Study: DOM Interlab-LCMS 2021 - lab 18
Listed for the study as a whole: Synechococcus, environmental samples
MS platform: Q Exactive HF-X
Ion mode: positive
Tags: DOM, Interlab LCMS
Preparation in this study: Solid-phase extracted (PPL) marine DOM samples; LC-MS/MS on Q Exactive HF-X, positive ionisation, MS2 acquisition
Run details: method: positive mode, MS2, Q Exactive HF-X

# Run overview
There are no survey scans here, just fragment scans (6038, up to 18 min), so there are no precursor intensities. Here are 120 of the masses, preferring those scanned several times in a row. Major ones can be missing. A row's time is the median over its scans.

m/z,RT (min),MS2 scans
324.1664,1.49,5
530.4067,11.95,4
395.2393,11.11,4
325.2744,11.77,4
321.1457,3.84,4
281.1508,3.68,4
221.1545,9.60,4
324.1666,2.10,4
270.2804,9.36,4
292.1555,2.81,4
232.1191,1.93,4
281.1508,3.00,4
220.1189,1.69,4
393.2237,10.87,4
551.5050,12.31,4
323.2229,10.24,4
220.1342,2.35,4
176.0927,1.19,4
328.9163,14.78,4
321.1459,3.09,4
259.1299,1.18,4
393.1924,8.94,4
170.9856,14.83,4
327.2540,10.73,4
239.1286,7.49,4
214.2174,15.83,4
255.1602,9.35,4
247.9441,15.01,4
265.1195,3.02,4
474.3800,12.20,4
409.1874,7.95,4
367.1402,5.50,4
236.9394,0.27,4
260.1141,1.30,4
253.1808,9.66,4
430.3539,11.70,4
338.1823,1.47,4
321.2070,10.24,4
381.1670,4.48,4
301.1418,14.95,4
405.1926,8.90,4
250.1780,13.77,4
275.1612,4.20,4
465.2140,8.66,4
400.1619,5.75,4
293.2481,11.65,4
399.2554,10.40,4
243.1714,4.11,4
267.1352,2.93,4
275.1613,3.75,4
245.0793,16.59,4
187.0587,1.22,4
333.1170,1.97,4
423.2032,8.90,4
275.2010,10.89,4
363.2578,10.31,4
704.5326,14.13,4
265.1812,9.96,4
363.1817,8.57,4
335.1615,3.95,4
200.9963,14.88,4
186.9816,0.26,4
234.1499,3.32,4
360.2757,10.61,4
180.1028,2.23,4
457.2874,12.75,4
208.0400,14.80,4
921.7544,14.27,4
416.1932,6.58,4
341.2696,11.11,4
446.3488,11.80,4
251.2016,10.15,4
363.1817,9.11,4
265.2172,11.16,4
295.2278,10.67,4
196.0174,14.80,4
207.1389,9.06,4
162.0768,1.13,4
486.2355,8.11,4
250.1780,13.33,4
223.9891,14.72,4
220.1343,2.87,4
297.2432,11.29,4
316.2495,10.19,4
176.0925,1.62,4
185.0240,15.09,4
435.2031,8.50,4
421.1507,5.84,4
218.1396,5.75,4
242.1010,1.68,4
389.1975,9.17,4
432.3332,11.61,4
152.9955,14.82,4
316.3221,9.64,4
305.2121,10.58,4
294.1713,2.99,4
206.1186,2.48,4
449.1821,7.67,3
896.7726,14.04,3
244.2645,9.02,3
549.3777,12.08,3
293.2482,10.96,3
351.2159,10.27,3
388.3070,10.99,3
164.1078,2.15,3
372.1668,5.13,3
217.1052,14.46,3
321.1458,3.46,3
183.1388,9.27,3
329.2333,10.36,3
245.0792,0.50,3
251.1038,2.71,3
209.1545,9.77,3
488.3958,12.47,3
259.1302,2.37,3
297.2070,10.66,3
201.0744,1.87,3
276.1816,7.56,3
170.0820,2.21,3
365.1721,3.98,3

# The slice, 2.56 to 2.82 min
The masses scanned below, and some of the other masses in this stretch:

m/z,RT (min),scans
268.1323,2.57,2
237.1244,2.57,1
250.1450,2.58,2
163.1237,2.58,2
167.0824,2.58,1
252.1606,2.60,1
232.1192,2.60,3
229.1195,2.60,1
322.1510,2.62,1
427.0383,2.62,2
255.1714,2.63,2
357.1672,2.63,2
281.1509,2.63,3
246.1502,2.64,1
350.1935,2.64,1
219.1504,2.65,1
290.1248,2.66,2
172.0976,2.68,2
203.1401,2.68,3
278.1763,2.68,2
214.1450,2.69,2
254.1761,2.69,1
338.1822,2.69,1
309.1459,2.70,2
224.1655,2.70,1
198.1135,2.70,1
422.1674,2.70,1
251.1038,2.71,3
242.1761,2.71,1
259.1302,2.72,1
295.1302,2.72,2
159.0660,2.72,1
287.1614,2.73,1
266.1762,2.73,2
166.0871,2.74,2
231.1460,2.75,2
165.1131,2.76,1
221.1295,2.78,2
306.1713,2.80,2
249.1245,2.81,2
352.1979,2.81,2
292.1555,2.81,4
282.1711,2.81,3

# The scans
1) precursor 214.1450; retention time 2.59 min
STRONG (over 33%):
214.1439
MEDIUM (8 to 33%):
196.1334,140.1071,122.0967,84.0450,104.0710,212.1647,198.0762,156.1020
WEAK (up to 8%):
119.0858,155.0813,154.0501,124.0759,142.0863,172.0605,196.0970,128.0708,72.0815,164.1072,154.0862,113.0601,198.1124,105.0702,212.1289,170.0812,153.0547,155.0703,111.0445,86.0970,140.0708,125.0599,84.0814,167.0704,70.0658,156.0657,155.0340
Ion C11H20NO3+, likely [M+H]+ of C11H19NO3; structure open.
Peak formulas, by exact mass:
- 70.0658 = C4H8N+ (C7H12O3 lost)
- 72.0815 = C4H10N+ (C7H10O3 lost)
- 84.0450 = C4H6NO+ (C7H14O2 lost)
- 84.0814 = C5H10N+ (C6H10O3 lost)
- 86.0970 = C5H12N+ (C6H8O3 lost)
- 104.0710 = C4H10NO2+ (C7H10O lost)
- 105.0702 = C8H9+
- 111.0445 = C6H7O2+ (C5H13NO lost)
- 113.0601 = C6H9O2+ (C5H11NO lost)
- 119.0858 = C9H11+
- 122.0967 = C8H12N+ (C3H8O3 lost)
- 124.0759 = C7H10NO+ (C4H10O2 lost)
- 125.0599 = C7H9O2+ (C4H11NO lost)
- 128.0708 = C6H10NO2+ (C5H10O lost)
- 140.0708 = C7H10NO2+ (C4H10O lost)
- 140.1071 = C8H14NO+ (C3H6O2 lost)
- 142.0863 = C7H12NO2+ (C4H8O lost)
- 154.0862 = C8H12NO2+ (C3H8O lost)
- 155.0703 = C8H11O3+ (C3H9N lost)
- 156.0657 = C7H10NO3+ (C4H10 lost)
- 156.1020 = C8H14NO2+ (C3H6O lost)
- 164.1072 = C10H14NO+
- 170.0812 = C8H12NO3+ (C3H8 lost)
- 196.1334 = C11H18NO2+ (H2O lost)
- 198.1124 = C10H16NO3+ (CH4 lost)
- 214.1439 = C11H20NO3+ (precursor)

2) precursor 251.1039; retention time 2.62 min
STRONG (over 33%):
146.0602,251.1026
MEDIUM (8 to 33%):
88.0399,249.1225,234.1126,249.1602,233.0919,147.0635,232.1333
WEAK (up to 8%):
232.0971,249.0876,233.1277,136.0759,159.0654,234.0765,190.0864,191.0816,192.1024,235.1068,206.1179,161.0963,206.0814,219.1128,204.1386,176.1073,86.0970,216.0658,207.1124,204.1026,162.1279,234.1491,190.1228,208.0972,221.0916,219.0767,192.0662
Ion formula probably C12H15N2O4+.
Peak formulas, by exact mass:
- 88.0399 = C3H6NO2+ (C9H9NO2 lost)
- 136.0759 = C8H10NO+ (C4H5NO3 lost)
- 146.0602 = C9H8NO+ (C3H7NO3 lost)
- 159.0654 = C7H11O4+ (C5H4N2 lost)
- 161.0963 = C11H13O+ (CH2N2O3 lost)
- 190.0864 = C11H12NO2+ (CH3NO2 lost)
- 191.0816 = C10H11N2O2+ (C2H4O2 lost)
- 192.1024 = C11H14NO2+ (CHNO2 lost)
- 206.0814 = C11H12NO3+ (CH3NO lost)
- 233.0919 = C12H13N2O3+ (H2O lost)
- 234.0765 = C12H12NO4+ (NH3 lost)
- 251.1026 = C12H15N2O4+ (precursor)

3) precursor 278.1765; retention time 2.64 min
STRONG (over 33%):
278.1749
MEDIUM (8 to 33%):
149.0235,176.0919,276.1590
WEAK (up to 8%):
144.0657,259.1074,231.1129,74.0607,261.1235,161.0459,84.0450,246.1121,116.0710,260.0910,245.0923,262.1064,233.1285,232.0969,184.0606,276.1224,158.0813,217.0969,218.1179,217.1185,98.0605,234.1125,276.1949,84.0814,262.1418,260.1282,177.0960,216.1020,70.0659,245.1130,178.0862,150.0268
Ion formula probably C16H24NO3+.

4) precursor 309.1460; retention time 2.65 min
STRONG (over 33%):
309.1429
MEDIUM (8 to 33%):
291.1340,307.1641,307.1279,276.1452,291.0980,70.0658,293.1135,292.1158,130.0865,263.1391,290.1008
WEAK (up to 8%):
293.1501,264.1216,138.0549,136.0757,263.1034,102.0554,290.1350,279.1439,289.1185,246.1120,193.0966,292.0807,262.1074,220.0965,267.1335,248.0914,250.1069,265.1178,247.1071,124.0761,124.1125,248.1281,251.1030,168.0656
Precursor loses H2O to 291.1340, CH2O2 to 263.1391, C2H6O to 263.1034. By mass alone: 124.1125 C8H14N+, 102.0554 C4H8NO2+, 70.0658 C4H8N+. No confident formula. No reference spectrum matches.

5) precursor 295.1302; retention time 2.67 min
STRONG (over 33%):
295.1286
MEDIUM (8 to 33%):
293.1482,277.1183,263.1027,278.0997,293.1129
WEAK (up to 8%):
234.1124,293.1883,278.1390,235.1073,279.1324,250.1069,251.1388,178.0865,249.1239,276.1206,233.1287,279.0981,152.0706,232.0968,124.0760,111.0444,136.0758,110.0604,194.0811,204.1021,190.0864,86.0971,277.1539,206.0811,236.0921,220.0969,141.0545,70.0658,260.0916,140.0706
Ion C14H19N2O5+, likely [M+H]+ of C14H18N2O5; structure open.
Peak formulas, by exact mass:
- 70.0658 = C4H8N+
- 86.0971 = C5H12N+
- 110.0604 = C6H8NO+ (C8H11NO4 lost)
- 111.0444 = C6H7O2+ (C8H12N2O3 lost)
- 124.0760 = C7H10NO+ (C7H9NO4 lost)
- 136.0758 = C8H10NO+ (C6H9NO4 lost)
- 140.0706 = C7H10NO2+ (C7H9NO3 lost)
- 141.0545 = C7H9O3+ (C7H10N2O2 lost)
- 152.0706 = C8H10NO2+ (C6H9NO3 lost)
- 178.0865 = C10H12NO2+ (C4H7NO3 lost)
- 190.0864 = C11H12NO2+ (C3H7NO3 lost)
- 194.0811 = C10H12NO3+ (C4H7NO2 lost)
- 204.1021 = C12H14NO2+ (C2H5NO3 lost)
- 206.0811 = C11H12NO3+ (C3H7NO2 lost)
- 220.0969 = C12H14NO3+ (C2H5NO2 lost)
- 232.0968 = C13H14NO3+ (CH5NO2 lost)
- 233.1287 = C13H17N2O2+ (CH2O3 lost)
- 234.1124 = C13H16NO3+ (CH3NO2 lost)
- 235.1073 = C12H15N2O3+ (C2H4O2 lost)
- 236.0921 = C12H14NO4+ (C2H5NO lost)
- 249.1239 = C13H17N2O3+ (CH2O2 lost)
- 250.1069 = C13H16NO4+ (CH3NO lost)
- 251.1388 = C13H19N2O3+ (CO2 lost)
- 260.0916 = C14H14NO4+ (H2O + NH3 lost)
- 263.1027 = C13H15N2O4+ (CH4O lost)
- 277.1183 = C14H17N2O4+ (H2O lost)
- 279.0981 = C13H15N2O5+ (CH4 lost)
- 295.1286 = C14H19N2O5+ (precursor)
Possible structures for C14H18N2O5 [M+H]+ (probability):
- NC(=O)CCC(C(=O)O)N1C(=O)C2C3CCC(C3)C2C1=O 12%
- NC(=O)C(CCC(=O)O)N1C(=O)C2C3CCC(C3)C2C1=O 8%
- none of these 80%

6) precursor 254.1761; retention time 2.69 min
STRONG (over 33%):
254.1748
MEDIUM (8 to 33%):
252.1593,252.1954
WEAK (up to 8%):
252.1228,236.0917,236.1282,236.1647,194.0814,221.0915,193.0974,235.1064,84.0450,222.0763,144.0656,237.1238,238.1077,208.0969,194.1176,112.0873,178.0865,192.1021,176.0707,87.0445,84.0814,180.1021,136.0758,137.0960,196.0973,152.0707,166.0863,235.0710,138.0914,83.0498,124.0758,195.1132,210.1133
Ion C14H24NO3+, likely [M+H]+ of C14H23NO3; structure open.

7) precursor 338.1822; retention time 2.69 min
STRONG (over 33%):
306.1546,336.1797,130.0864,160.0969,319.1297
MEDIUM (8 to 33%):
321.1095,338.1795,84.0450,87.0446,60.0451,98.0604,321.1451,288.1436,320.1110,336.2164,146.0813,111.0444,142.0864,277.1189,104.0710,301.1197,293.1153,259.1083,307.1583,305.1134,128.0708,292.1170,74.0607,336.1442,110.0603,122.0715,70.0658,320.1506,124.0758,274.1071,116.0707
Ion formula probably C14H28NO8+. The call may need more than this one scan.
Peak formulas, by exact mass:
- 60.0451 = C2H6NO+
- 70.0658 = C4H8N+
- 74.0607 = C3H8NO+
- 84.0450 = C4H6NO+
- 87.0446 = C4H7O2+
- 98.0604 = C5H8NO+
- 104.0710 = C4H10NO2+
- 110.0603 = C6H8NO+
- 111.0444 = C6H7O2+
- 116.0707 = C5H10NO2+
- 124.0758 = C7H10NO+
- 128.0708 = C6H10NO2+
- 130.0864 = C6H12NO2+
- 142.0864 = C7H12NO2+ (C7H16O6 lost)
- 146.0813 = C6H12NO3+ (C8H16O5 lost)
- 160.0969 = C7H14NO3+ (C7H14O5 lost)
- 288.1436 = C13H22NO6+
- 306.1546 = C13H24NO7+ (CH4O lost)
- 338.1795 = C14H28NO8+ (precursor)

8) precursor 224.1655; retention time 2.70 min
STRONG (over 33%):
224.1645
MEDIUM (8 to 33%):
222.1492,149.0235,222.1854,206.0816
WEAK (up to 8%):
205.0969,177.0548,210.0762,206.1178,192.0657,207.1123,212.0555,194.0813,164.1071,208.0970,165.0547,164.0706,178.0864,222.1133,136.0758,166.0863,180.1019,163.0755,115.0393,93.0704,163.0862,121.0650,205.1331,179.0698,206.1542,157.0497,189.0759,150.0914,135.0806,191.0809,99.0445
Ion C13H22NO2+, likely [M+H]+ of C13H21NO2; structure open.

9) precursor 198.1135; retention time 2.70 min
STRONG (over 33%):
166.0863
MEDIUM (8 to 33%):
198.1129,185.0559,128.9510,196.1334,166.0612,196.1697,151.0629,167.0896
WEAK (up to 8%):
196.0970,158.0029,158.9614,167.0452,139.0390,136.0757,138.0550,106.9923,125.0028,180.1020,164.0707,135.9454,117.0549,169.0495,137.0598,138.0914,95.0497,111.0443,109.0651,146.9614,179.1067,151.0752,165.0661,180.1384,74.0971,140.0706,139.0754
Ion C10H16NO3+, likely [M+H]+ of C10H15NO3; structure open.
Peak formulas, by exact mass:
- 136.0757 = C8H10NO+ (C2H6O2 lost)
- 138.0550 = C7H8NO2+ (C3H8O lost)
- 139.0390 = C7H7O3+ (C3H9N lost)
- 166.0863 = C9H12NO2+ (CH4O lost)
- 198.1129 = C10H16NO3+ (precursor)

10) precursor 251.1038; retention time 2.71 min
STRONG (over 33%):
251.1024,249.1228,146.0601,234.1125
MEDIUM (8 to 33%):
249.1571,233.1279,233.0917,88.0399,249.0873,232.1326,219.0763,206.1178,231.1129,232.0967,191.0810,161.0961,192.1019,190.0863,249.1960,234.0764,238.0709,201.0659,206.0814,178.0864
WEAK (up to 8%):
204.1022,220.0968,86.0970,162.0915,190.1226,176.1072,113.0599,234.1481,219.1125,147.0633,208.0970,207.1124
Ion formula probably C12H15N2O4+.

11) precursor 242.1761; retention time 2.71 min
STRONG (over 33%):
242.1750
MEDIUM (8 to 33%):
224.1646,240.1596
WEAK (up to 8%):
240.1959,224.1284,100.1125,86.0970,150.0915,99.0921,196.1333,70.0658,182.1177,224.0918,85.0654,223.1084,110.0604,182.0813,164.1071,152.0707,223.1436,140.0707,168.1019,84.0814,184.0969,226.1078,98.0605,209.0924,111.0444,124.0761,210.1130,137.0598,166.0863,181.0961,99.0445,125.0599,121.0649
Ion formula probably C13H24NO3+.
Peak formulas, by exact mass:
- 70.0658 = C4H8N+ (C9H16O3 lost)
- 84.0814 = C5H10N+ (C8H14O3 lost)
- 85.0654 = C5H9O+ (C8H15NO2 lost)
- 86.0970 = C5H12N+ (C8H12O3 lost)
- 98.0605 = C5H8NO+ (C8H16O2 lost)
- 99.0445 = C5H7O2+ (C8H17NO lost)
- 100.1125 = C6H14N+ (C7H10O3 lost)
- 110.0604 = C6H8NO+ (C7H16O2 lost)
- 111.0444 = C6H7O2+ (C7H17NO lost)
- 121.0649 = C8H9O+
- 124.0761 = C7H10NO+ (C6H14O2 lost)
- 125.0599 = C7H9O2+ (C6H15NO lost)
- 140.0707 = C7H10NO2+ (C6H14O lost)
- 164.1071 = C10H14NO+
- 168.1019 = C9H14NO2+ (C4H10O lost)
- 182.1177 = C10H16NO2+ (C3H8O lost)
- 184.0969 = C9H14NO3+ (C4H10 lost)
- 196.1333 = C11H18NO2+ (C2H6O lost)
- 224.1646 = C13H22NO2+ (H2O lost)
- 242.1750 = C13H24NO3+ (precursor)

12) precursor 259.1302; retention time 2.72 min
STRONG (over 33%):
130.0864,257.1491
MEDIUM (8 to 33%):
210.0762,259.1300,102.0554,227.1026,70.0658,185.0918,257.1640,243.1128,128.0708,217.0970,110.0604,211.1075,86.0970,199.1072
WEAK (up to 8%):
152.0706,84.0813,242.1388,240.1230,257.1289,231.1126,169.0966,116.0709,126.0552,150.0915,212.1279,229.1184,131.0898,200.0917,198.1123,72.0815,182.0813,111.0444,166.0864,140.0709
Ion C11H19N2O5+, likely [M+H]+ of C11H18N2O5; structure open. Class: Carboxylic acids and derivatives.
Peak formulas, by exact mass:
- 70.0658 = C4H8N+ (C7H11NO5 lost)
- 72.0815 = C4H10N+ (C7H9NO5 lost)
- 84.0813 = C5H10N+ (C6H9NO5 lost)
- 86.0970 = C5H12N+ (C6H7NO5 lost)
- 102.0554 = C4H8NO2+ (C7H11NO3 lost)
- 110.0604 = C6H8NO+ (C5H11NO4 lost)
- 111.0444 = C6H7O2+ (C5H12N2O3 lost)
- 116.0709 = C5H10NO2+ (C6H9NO3 lost)
- 126.0552 = C6H8NO2+ (C5H11NO3 lost)
- 128.0708 = C6H10NO2+ (C5H9NO3 lost)
- 130.0864 = C6H12NO2+ (C5H7NO3 lost)
- 140.0709 = C7H10NO2+ (C4H9NO3 lost)
- 150.0915 = C9H12NO+ (C2H7NO4 lost)
- 152.0706 = C8H10NO2+ (C3H9NO3 lost)
- 166.0864 = C9H12NO2+ (C2H7NO3 lost)
- 169.0966 = C8H13N2O2+ (C3H6O3 lost)
- 182.0813 = C9H12NO3+ (C2H7NO2 lost)
- 185.0918 = C8H13N2O3+ (C3H6O2 lost)
- 198.1123 = C10H16NO3+ (CH3NO2 lost)
- 199.1072 = C9H15N2O3+ (C2H4O2 lost)
- 200.0917 = C9H14NO4+ (C2H5NO lost)
- 210.0762 = C10H12NO4+
- 211.1075 = C10H15N2O3+ (CH4O2 lost)
- 227.1026 = C10H15N2O4+ (CH4O lost)
- 229.1184 = C10H17N2O4+ (CH2O lost)
- 259.1300 = C11H19N2O5+ (precursor)

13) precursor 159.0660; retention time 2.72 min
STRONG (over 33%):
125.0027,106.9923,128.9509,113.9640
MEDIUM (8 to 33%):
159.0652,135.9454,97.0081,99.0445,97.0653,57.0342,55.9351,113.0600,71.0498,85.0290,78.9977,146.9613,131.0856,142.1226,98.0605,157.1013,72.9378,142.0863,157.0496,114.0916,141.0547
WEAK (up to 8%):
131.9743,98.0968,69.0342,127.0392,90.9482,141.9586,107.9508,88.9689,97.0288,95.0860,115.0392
Ion formula probably C7H11O4+. A better scan would help confirm this. Much of the strong signal is not assigned to this ion.

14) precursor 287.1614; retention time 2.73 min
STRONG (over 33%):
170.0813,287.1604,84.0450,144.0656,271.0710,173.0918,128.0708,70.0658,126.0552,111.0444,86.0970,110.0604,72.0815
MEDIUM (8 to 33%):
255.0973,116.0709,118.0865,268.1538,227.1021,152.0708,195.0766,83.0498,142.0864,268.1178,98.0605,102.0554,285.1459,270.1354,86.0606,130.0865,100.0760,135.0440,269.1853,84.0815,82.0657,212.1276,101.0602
Ion formula probably C13H23N2O5+.
Peak formulas, by exact mass:
- 70.0658 = C4H8N+
- 72.0815 = C4H10N+
- 82.0657 = C5H8N+
- 83.0498 = C5H7O+
- 84.0450 = C4H6NO+
- 84.0815 = C5H10N+
- 86.0606 = C4H8NO+
- 86.0970 = C5H12N+
- 98.0605 = C5H8NO+ (C8H15NO4 lost)
- 100.0760 = C5H10NO+ (C8H13NO4 lost)
- 101.0602 = C5H9O2+ (C8H14N2O3 lost)
- 102.0554 = C4H8NO2+ (C9H15NO3 lost)
- 110.0604 = C6H8NO+ (C7H15NO4 lost)
- 111.0444 = C6H7O2+ (C7H16N2O3 lost)
- 116.0709 = C5H10NO2+ (C8H13NO3 lost)
- 118.0865 = C5H12NO2+ (C8H11NO3 lost)
- 126.0552 = C6H8NO2+ (C7H15NO3 lost)
- 128.0708 = C6H10NO2+ (C7H13NO3 lost)
- 130.0865 = C6H12NO2+ (C7H11NO3 lost)
- 135.0440 = C8H7O2+
- 142.0864 = C7H12NO2+ (C6H11NO3 lost)
- 144.0656 = C6H10NO3+ (C7H13NO2 lost)
- 152.0708 = C8H10NO2+ (C5H13NO3 lost)
- 170.0813 = C8H12NO3+ (C5H11NO2 lost)
- 173.0918 = C7H13N2O3+ (C6H10O2 lost)
- 212.1276 = C11H18NO3+ (C2H5NO2 lost)
- 227.1021 = C10H15N2O4+ (C3H8O lost)
- 270.1354 = C13H20NO5+ (NH3 lost)
- 287.1604 = C13H23N2O5+ (precursor)
Possible structures for C13H22N2O5 [M+H]+ (probability):
- COC(=O)C(CC1CCNC1=O)NC(=O)OC(C)(C)C 18%
- 2-[(2-acetamido-5-oxohexanoyl)amino]-3-methylbutanoic acid, CC(=O)CCC(NC(C)=O)C(=O)NC(C(=O)O)C(C)C 9%
- none of these 73%

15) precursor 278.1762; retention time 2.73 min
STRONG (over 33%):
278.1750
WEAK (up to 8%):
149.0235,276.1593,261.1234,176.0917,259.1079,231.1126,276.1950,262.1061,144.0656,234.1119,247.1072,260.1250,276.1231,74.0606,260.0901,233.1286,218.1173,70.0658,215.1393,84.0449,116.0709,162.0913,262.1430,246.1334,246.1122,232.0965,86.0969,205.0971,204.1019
Ion formula probably C16H24NO3+.

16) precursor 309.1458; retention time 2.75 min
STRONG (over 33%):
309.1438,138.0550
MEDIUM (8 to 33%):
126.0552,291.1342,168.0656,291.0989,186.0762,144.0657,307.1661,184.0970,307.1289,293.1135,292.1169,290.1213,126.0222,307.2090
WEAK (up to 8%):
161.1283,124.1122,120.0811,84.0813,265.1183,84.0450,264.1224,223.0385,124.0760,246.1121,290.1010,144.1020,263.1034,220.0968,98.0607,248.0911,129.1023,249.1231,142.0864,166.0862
Composition C15H21N2O5+; not identified further.
Peak formulas, by exact mass:
- 84.0450 = C4H6NO+
- 84.0813 = C5H10N+
- 98.0607 = C5H8NO+
- 120.0811 = C8H10N+ (C7H11NO5 lost)
- 124.0760 = C7H10NO+ (C8H11NO4 lost)
- 124.1122 = C8H14N+ (C7H7NO5 lost)
- 126.0552 = C6H8NO2+ (C9H13NO3 lost)
- 129.1023 = C6H13N2O+ (C9H8O4 lost)
- 138.0550 = C7H8NO2+ (C8H13NO3 lost)
- 142.0864 = C7H12NO2+ (C8H9NO3 lost)
- 144.0657 = C6H10NO3+ (C9H11NO2 lost)
- 144.1020 = C7H14NO2+ (C8H7NO3 lost)
- 161.1283 = C7H17N2O2+ (C8H4O3 lost)
- 166.0862 = C9H12NO2+ (C6H9NO3 lost)
- 168.0656 = C8H10NO3+ (C7H11NO2 lost)
- 184.0970 = C9H14NO3+ (C6H7NO2 lost)
- 186.0762 = C8H12NO4+ (C7H9NO lost)
- 220.0968 = C12H14NO3+ (C3H7NO2 lost)
- 246.1121 = C14H16NO3+ (CH5NO2 lost)
- 248.0911 = C13H14NO4+ (C2H7NO lost)
- 249.1231 = C13H17N2O3+ (C2H4O2 lost)
- 263.1034 = C13H15N2O4+ (C2H6O lost)
- 264.1224 = C14H18NO4+ (CH3NO lost)
- 265.1183 = C13H17N2O4+ (C2H4O lost)
- 291.1342 = C15H19N2O4+ (H2O lost)
- 292.1169 = C15H18NO5+ (NH3 lost)
- 293.1135 = C14H17N2O5+ (CH4 lost)
- 309.1438 = C15H21N2O5+ (precursor)

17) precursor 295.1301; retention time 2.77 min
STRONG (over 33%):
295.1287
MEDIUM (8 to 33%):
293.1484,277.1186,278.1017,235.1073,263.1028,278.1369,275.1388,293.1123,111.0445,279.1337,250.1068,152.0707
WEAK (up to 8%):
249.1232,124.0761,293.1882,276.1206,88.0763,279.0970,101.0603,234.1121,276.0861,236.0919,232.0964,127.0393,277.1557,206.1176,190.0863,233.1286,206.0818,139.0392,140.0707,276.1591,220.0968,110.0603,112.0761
Ion C14H19N2O5+, likely [M+H]+ of C14H18N2O5; structure open.
Peak formulas, by exact mass:
- 88.0763 = C4H10NO+
- 101.0603 = C5H9O2+ (C9H10N2O3 lost)
- 110.0603 = C6H8NO+ (C8H11NO4 lost)
- 111.0445 = C6H7O2+ (C8H12N2O3 lost)
- 112.0761 = C6H10NO+ (C8H9NO4 lost)
- 124.0761 = C7H10NO+ (C7H9NO4 lost)
- 127.0393 = C6H7O3+ (C8H12N2O2 lost)
- 139.0392 = C7H7O3+ (C7H12N2O2 lost)
- 140.0707 = C7H10NO2+ (C7H9NO3 lost)
- 152.0707 = C8H10NO2+ (C6H9NO3 lost)
- 190.0863 = C11H12NO2+ (C3H7NO3 lost)
- 206.0818 = C11H12NO3+ (C3H7NO2 lost)
- 206.1176 = C12H16NO2+ (C2H3NO3 lost)
- 220.0968 = C12H14NO3+ (C2H5NO2 lost)
- 232.0964 = C13H14NO3+ (CH5NO2 lost)
- 233.1286 = C13H17N2O2+ (CH2O3 lost)
- 234.1121 = C13H16NO3+ (CH3NO2 lost)
- 235.1073 = C12H15N2O3+ (C2H4O2 lost)
- 236.0919 = C12H14NO4+ (C2H5NO lost)
- 249.1232 = C13H17N2O3+ (CH2O2 lost)
- 250.1068 = C13H16NO4+ (CH3NO lost)
- 263.1028 = C13H15N2O4+ (CH4O lost)
- 277.1186 = C14H17N2O4+ (H2O lost)
- 278.1017 = C14H16NO5+ (NH3 lost)
- 279.0970 = C13H15N2O5+ (CH4 lost)
- 295.1287 = C14H19N2O5+ (precursor)

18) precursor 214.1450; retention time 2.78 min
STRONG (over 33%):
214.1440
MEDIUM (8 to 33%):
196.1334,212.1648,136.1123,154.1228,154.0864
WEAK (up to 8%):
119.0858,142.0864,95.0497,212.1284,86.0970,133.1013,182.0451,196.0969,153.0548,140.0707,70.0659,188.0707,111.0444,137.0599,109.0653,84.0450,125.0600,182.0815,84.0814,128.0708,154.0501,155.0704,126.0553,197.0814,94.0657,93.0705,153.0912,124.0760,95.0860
Ion C11H20NO3+, likely [M+H]+ of C11H19NO3; structure open.
Peak formulas, by exact mass:
- 70.0659 = C4H8N+ (C7H12O3 lost)
- 84.0450 = C4H6NO+ (C7H14O2 lost)
- 84.0814 = C5H10N+ (C6H10O3 lost)
- 86.0970 = C5H12N+ (C6H8O3 lost)
- 93.0705 = C7H9+ (C4H11NO3 lost)
- 94.0657 = C6H8N+ (C5H12O3 lost)
- 95.0497 = C6H7O+ (C5H13NO2 lost)
- 95.0860 = C7H11+ (C4H9NO3 lost)
- 109.0653 = C7H9O+ (C4H11NO2 lost)
- 111.0444 = C6H7O2+ (C5H13NO lost)
- 119.0858 = C9H11+
- 124.0760 = C7H10NO+ (C4H10O2 lost)
- 125.0600 = C7H9O2+ (C4H11NO lost)
- 126.0553 = C6H8NO2+ (C5H12O lost)
- 128.0708 = C6H10NO2+ (C5H10O lost)
- 133.1013 = C10H13+
- 136.1123 = C9H14N+ (C2H6O3 lost)
- 137.0599 = C8H9O2+
- 140.0707 = C7H10NO2+ (C4H10O lost)
- 142.0864 = C7H12NO2+ (C4H8O lost)
- 153.0912 = C9H13O2+ (C2H7NO lost)
- 154.0864 = C8H12NO2+ (C3H8O lost)
- 154.1228 = C9H16NO+ (C2H4O2 lost)
- 155.0704 = C8H11O3+ (C3H9N lost)
- 196.1334 = C11H18NO2+ (H2O lost)
- 214.1440 = C11H20NO3+ (precursor)

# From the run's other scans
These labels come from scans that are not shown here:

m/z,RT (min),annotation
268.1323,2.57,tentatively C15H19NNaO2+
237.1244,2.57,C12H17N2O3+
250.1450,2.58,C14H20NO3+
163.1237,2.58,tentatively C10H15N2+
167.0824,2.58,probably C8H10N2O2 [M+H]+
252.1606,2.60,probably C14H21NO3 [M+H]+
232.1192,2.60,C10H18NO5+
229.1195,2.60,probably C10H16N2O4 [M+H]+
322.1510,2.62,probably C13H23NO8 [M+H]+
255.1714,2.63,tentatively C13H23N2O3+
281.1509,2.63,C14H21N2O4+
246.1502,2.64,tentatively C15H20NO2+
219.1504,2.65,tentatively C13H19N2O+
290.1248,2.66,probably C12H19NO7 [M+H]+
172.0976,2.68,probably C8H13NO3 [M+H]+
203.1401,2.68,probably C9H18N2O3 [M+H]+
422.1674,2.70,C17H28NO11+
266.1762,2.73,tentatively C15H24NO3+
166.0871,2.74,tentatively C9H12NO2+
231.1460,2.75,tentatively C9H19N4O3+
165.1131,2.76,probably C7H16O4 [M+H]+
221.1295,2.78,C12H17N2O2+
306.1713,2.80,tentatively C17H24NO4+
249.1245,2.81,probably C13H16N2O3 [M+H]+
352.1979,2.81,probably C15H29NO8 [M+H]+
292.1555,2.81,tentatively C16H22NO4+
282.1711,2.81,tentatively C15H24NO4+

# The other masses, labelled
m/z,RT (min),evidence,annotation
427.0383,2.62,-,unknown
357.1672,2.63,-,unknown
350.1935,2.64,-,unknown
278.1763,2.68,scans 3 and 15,tentatively C16H24NO3+
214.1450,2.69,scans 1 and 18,probably C11H19NO3 [M+H]+
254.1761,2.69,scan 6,probably C14H23NO3 [M+H]+
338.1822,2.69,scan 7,tentatively C14H28NO8+
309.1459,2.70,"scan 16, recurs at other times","C15H21N2O5+ (perhaps background, or a peak's tail)"
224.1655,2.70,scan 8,probably C13H21NO2 [M+H]+
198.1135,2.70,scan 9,probably C10H15NO3 [M+H]+
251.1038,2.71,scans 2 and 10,tentatively C12H15N2O4+
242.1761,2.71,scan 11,tentatively C13H24NO3+
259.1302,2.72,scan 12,probably C11H18N2O5 [M+H]+
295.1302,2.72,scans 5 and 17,probably C14H18N2O5 [M+H]+
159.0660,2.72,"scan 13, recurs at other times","tentatively C7H11O4+ (the spectrum may be mixed) (perhaps background, or a peak's tail)"
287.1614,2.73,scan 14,tentatively C13H23N2O5+